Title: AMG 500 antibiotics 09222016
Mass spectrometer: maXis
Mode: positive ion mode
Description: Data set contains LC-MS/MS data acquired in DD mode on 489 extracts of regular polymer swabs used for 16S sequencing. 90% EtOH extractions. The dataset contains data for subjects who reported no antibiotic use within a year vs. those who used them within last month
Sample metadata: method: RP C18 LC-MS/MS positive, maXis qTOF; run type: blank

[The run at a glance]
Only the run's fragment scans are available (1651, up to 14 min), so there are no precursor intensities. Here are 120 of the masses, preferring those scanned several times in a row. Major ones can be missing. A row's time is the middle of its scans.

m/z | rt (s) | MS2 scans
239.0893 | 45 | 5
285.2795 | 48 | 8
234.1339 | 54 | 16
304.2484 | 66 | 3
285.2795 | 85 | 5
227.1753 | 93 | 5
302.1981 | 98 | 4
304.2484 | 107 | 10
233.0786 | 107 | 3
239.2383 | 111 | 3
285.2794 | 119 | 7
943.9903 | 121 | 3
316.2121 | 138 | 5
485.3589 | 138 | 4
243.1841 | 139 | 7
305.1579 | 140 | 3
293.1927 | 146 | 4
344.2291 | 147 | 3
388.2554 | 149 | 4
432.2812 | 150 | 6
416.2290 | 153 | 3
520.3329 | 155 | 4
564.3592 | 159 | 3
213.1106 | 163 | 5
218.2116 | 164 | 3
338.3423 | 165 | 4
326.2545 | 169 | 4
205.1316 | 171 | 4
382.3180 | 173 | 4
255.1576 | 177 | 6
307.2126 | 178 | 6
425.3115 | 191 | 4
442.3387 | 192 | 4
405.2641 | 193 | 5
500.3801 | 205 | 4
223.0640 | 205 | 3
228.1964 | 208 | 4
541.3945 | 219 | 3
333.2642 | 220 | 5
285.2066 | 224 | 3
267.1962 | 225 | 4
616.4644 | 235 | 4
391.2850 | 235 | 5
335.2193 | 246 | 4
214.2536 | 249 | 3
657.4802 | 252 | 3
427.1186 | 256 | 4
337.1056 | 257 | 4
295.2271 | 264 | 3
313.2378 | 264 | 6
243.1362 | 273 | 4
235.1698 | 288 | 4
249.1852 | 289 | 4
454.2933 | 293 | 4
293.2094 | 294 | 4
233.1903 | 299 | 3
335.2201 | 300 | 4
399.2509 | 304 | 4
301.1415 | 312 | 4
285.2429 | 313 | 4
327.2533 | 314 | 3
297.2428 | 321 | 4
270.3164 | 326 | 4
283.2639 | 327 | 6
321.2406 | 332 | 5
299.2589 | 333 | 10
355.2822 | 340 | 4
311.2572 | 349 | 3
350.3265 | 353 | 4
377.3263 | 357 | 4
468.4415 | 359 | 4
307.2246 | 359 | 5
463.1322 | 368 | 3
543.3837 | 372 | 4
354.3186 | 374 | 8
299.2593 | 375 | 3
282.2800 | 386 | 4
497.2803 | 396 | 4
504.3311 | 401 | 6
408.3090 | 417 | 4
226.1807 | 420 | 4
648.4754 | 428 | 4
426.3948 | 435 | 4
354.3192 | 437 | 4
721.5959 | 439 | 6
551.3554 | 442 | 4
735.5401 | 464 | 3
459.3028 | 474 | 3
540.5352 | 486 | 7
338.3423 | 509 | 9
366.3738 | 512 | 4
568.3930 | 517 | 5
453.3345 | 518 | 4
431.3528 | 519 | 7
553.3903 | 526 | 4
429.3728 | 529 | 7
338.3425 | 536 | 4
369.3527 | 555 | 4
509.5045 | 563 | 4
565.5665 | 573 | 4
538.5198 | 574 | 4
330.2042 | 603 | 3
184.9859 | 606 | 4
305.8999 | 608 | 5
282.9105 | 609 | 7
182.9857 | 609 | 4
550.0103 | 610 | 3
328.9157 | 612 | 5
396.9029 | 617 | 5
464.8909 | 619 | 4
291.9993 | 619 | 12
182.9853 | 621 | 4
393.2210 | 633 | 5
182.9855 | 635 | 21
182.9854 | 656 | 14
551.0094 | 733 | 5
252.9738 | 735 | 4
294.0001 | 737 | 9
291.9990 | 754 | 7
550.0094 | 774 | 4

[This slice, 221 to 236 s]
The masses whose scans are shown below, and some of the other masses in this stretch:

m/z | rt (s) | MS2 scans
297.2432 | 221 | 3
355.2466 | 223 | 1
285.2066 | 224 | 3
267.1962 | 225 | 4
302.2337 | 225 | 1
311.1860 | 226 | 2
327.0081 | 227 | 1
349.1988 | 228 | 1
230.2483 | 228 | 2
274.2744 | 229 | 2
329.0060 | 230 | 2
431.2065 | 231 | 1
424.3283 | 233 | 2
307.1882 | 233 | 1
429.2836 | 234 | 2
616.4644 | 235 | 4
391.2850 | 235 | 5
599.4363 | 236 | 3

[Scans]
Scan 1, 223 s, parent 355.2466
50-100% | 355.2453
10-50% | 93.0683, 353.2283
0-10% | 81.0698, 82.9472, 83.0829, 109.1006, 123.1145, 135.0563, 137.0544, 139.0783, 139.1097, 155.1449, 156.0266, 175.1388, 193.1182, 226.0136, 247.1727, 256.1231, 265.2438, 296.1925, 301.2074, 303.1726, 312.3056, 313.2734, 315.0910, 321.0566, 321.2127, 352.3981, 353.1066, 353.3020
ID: The ion is C18H36NaO5+. This ion alone may not settle the call.

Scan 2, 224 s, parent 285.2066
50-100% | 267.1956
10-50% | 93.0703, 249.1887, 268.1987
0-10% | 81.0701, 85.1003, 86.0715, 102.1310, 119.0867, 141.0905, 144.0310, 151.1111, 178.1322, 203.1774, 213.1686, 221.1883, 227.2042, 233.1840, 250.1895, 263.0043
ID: Likely formula C16H28O4 ([M+H]+, ion C16H29O4+).
Assigned peaks:
  m/z 81.0701 C6H9+
  m/z 85.1003 C6H13+
  m/z 93.0703 C7H9+ loss of C9H20O4
  m/z 141.0905 C8H13O2+ loss of C8H16O2
  m/z 151.1111 C10H15O+ loss of C6H14O3
  m/z 267.1956 C16H27O3+ loss of H2O

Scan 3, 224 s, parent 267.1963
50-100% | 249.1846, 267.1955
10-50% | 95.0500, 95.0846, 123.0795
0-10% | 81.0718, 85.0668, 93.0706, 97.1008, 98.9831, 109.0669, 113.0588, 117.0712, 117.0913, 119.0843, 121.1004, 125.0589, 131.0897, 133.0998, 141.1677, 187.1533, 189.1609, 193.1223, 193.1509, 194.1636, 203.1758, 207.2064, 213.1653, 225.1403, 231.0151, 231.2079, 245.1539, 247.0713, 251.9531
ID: Elutes with scan 2, and together they fit one molecule, C16H28O4, as [M+H]+ there and [M+H-H2O]+ here. So this ion is probably C16H27O3+.
Assigned peaks:
  m/z 93.0706 C7H9+ loss of C9H18O3
  m/z 95.0500 C6H7O+ loss of C10H20O2
  m/z 95.0846 C7H11+ loss of C9H16O3
  m/z 97.1008 C7H13+ loss of C9H14O3
  m/z 113.0588 C6H9O2+ loss of C10H18O
  m/z 117.0913 C6H13O2+ loss of C10H14O
  m/z 121.1004 C9H13+ loss of C7H14O3
  m/z 123.0795 C8H11O+ loss of C8H16O2
  m/z 125.0589 C7H9O2+ loss of C9H18O
  m/z 193.1223 C12H17O2+ loss of C4H10O
  m/z 249.1846 C16H25O2+ loss of H2O
  m/z 267.1955 C16H27O3+ (precursor)

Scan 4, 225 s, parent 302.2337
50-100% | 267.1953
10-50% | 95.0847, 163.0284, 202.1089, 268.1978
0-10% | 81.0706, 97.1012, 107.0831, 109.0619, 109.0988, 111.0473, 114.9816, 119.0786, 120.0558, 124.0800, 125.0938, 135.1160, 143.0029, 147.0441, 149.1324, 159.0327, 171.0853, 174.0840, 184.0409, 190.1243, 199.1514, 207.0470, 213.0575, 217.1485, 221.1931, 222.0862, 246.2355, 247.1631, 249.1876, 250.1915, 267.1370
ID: Comes out with scan 2, and together they fit one molecule, C16H28O4, as [M+H]+ there and [M+NH4]+ here. So this ion is probably C16H32NO4+.
Assigned peaks:
  m/z 81.0706 C6H9+
  m/z 95.0847 C7H11+
  m/z 97.1012 C7H13+
  m/z 135.1160 C10H15+
  m/z 149.1324 C11H17+
  m/z 267.1953 C16H27O3+ loss of H2O + NH3

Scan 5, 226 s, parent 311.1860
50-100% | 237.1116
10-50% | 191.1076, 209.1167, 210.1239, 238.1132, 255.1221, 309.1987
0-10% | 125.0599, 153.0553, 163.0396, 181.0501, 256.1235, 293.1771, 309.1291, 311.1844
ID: Ion formula probably C17H27O5+.
Assigned peaks:
  m/z 125.0599 C7H9O2+ loss of C10H18O3
  m/z 153.0553 C8H9O3+ loss of C9H18O2
  m/z 163.0396 C9H7O3+
  m/z 181.0501 C9H9O4+ loss of C8H18O
  m/z 191.1076 C12H15O2+ loss of C5H12O3
  m/z 209.1167 C12H17O3+ loss of C5H10O2
  m/z 210.1239 C12H18O3+•
  m/z 237.1116 C13H17O4+ loss of C4H10O
  m/z 255.1221 C13H19O5+ loss of C4H8
  m/z 311.1844 C17H27O5+ (precursor)

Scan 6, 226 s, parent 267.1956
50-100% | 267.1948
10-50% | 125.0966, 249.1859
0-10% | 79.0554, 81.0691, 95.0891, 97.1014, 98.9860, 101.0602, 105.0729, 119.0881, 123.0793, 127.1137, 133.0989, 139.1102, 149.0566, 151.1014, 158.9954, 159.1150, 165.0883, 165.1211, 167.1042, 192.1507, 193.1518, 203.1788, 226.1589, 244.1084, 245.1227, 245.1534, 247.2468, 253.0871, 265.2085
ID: Comes out with scan 2, and the two masses fit one molecule, C16H28O4, as [M+H]+ there and [M+H-H2O]+ here. So this ion is probably C16H27O3+.

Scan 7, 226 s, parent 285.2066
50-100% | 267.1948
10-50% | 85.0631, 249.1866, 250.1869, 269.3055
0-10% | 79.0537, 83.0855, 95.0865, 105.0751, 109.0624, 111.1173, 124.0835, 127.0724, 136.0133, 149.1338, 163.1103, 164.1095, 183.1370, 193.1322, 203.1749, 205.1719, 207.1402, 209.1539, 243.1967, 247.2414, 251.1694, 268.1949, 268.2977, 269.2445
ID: Likely formula C16H28O4 ([M+H]+, ion C16H29O4+).
Assigned peaks:
  m/z 79.0537 C6H7+
  m/z 83.0855 C6H11+
  m/z 95.0865 C7H11+ loss of C9H18O4
  m/z 111.1173 C8H15+ loss of C8H14O4
  m/z 183.1370 C11H19O2+ loss of C5H10O2
  m/z 209.1539 C13H21O2+ loss of C3H8O2
  m/z 243.1967 C14H27O3+ loss of C2H2O
  m/z 267.1948 C16H27O3+ loss of H2O

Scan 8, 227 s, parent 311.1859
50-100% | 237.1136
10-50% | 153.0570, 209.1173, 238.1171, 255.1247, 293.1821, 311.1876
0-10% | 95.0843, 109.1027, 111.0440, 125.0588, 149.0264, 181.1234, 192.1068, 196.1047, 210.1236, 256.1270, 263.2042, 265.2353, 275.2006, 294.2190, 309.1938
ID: Ion formula probably C17H27O5+.
Assigned peaks:
  m/z 111.0440 C6H7O2+
  m/z 125.0588 C7H9O2+ loss of C10H18O3
  m/z 181.1234 C11H17O2+ loss of C6H10O3
  m/z 209.1173 C12H17O3+ loss of C5H10O2
  m/z 237.1136 C13H17O4+ loss of C4H10O
  m/z 311.1876 C17H27O5+ (precursor)

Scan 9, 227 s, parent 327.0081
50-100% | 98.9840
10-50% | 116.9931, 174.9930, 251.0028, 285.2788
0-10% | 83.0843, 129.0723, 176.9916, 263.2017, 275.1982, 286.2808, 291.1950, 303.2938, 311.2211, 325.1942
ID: Likely formula C9H18Cl3O4P ([M+H]+, ion C9H19Cl3O4P+).
Possible structures for C9H18Cl3O4P [M+H]+ (probability):
  Tris(1-chloro-2-propyl)phosphate, CC(CCl)OP(=O)(OC(C)CCl)OC(C)CCl: 21%
  Tris(2-chloropropyl) phosphate, CC(Cl)COP(=O)(OCC(C)Cl)OCC(C)Cl: 17%
  Tris(3-chloropropyl) phosphate, O=P(OCCCCl)(OCCCCl)OCCCCl: 3%
  none of these: 59%

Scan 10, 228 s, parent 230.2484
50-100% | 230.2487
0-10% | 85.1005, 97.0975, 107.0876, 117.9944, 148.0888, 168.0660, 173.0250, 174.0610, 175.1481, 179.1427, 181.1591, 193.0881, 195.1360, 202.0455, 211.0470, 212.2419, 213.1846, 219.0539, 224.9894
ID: Ion formula probably C14H32NO+. This scan alone may not settle the call.

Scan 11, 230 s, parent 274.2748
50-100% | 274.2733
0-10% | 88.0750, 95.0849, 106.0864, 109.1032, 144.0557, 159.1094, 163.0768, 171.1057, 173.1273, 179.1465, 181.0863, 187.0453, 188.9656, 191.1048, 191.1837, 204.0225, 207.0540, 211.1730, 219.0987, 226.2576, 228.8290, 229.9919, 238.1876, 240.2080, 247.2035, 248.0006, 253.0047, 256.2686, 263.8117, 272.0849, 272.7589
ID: Ion formula probably C16H36NO2+.

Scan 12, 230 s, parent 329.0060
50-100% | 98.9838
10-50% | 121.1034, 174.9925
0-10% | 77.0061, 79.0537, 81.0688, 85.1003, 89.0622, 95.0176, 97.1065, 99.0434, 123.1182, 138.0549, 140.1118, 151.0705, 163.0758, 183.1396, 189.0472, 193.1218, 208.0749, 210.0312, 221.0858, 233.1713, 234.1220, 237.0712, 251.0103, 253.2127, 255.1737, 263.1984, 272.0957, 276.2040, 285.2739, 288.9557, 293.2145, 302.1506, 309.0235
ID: Low-mass fragments fit 85.1003 C6H13+, 79.0537 C6H7+.

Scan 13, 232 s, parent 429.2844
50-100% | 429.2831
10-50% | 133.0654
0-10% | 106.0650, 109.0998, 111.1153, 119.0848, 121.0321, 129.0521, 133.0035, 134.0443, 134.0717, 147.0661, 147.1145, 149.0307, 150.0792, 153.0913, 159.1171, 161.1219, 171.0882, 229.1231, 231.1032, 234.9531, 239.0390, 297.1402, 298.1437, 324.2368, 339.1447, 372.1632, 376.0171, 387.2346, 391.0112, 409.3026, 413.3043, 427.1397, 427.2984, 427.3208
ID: Low-mass fragments fit 159.1171 C12H15+, 119.0848 C9H11+, 106.0650 C7H8N+.

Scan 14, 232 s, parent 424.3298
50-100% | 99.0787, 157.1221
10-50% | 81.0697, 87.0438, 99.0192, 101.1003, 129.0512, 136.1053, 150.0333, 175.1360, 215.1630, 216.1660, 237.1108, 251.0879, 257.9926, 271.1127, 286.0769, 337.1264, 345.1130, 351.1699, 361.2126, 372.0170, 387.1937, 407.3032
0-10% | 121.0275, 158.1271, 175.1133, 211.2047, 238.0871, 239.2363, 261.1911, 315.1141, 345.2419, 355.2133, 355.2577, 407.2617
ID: Losses from the precursor: NH3 to 407.3032. Low-mass fragments fit 87.0438 C4H7O2+, 81.0697 C6H9+.

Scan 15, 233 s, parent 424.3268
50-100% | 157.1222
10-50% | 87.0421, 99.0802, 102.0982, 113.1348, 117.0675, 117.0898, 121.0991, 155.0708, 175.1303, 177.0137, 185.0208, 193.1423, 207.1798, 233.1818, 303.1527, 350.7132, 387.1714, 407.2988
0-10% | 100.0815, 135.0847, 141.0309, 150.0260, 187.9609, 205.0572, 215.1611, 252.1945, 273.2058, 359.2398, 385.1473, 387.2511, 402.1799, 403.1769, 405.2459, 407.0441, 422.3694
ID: Ion formula probably C21H46NO7+.
Assigned peaks:
  m/z 99.0802 C6H11O+
  m/z 155.0708 C8H11O3+
  m/z 157.1222 C9H17O2+
  m/z 193.1423 C9H21O4+
  m/z 407.2988 C21H43O7+ loss of NH3

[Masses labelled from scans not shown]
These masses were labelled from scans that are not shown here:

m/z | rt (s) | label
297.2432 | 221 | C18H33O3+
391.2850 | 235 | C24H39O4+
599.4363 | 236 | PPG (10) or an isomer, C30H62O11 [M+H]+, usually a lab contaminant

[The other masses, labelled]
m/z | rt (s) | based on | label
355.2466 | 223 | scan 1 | probably C18H36NaO5+
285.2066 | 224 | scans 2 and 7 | probably C16H28O4 [M+H]+
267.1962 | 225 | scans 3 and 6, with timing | probably [M+H-H2O]+ of the molecule that gives 285.2066 (C16H28O4)
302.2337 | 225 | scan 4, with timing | probably [M+NH4]+ of the molecule that gives 285.2066 (C16H28O4)
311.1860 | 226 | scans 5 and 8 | tentatively C17H27O5+
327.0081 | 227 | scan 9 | probably C9H18Cl3O4P [M+H]+
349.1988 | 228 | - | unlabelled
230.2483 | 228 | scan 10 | tentatively C14H32NO+
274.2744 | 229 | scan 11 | tentatively C16H36NO2+
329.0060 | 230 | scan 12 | unlabelled
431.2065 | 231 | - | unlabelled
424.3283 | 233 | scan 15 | tentatively C21H46NO7+
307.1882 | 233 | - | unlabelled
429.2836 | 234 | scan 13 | unlabelled
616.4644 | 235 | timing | probably [M+NH4]+ of the molecule that gives 599.4363 (PPG (10) or an isomer), usually a lab contaminant

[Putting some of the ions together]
- At 224 s, 3 masses probably come from one molecule, C16H28O4: 285.2066 [M+H]+, 302.2337 [M+NH4]+ and 267.1962 [M+H-H2O]+.
- At 236 s, 2 masses probably come from one molecule, PPG (10) or an isomer (C30H62O11), usually a lab contaminant: 599.4363 [M+H]+ and 616.4644 [M+NH4]+.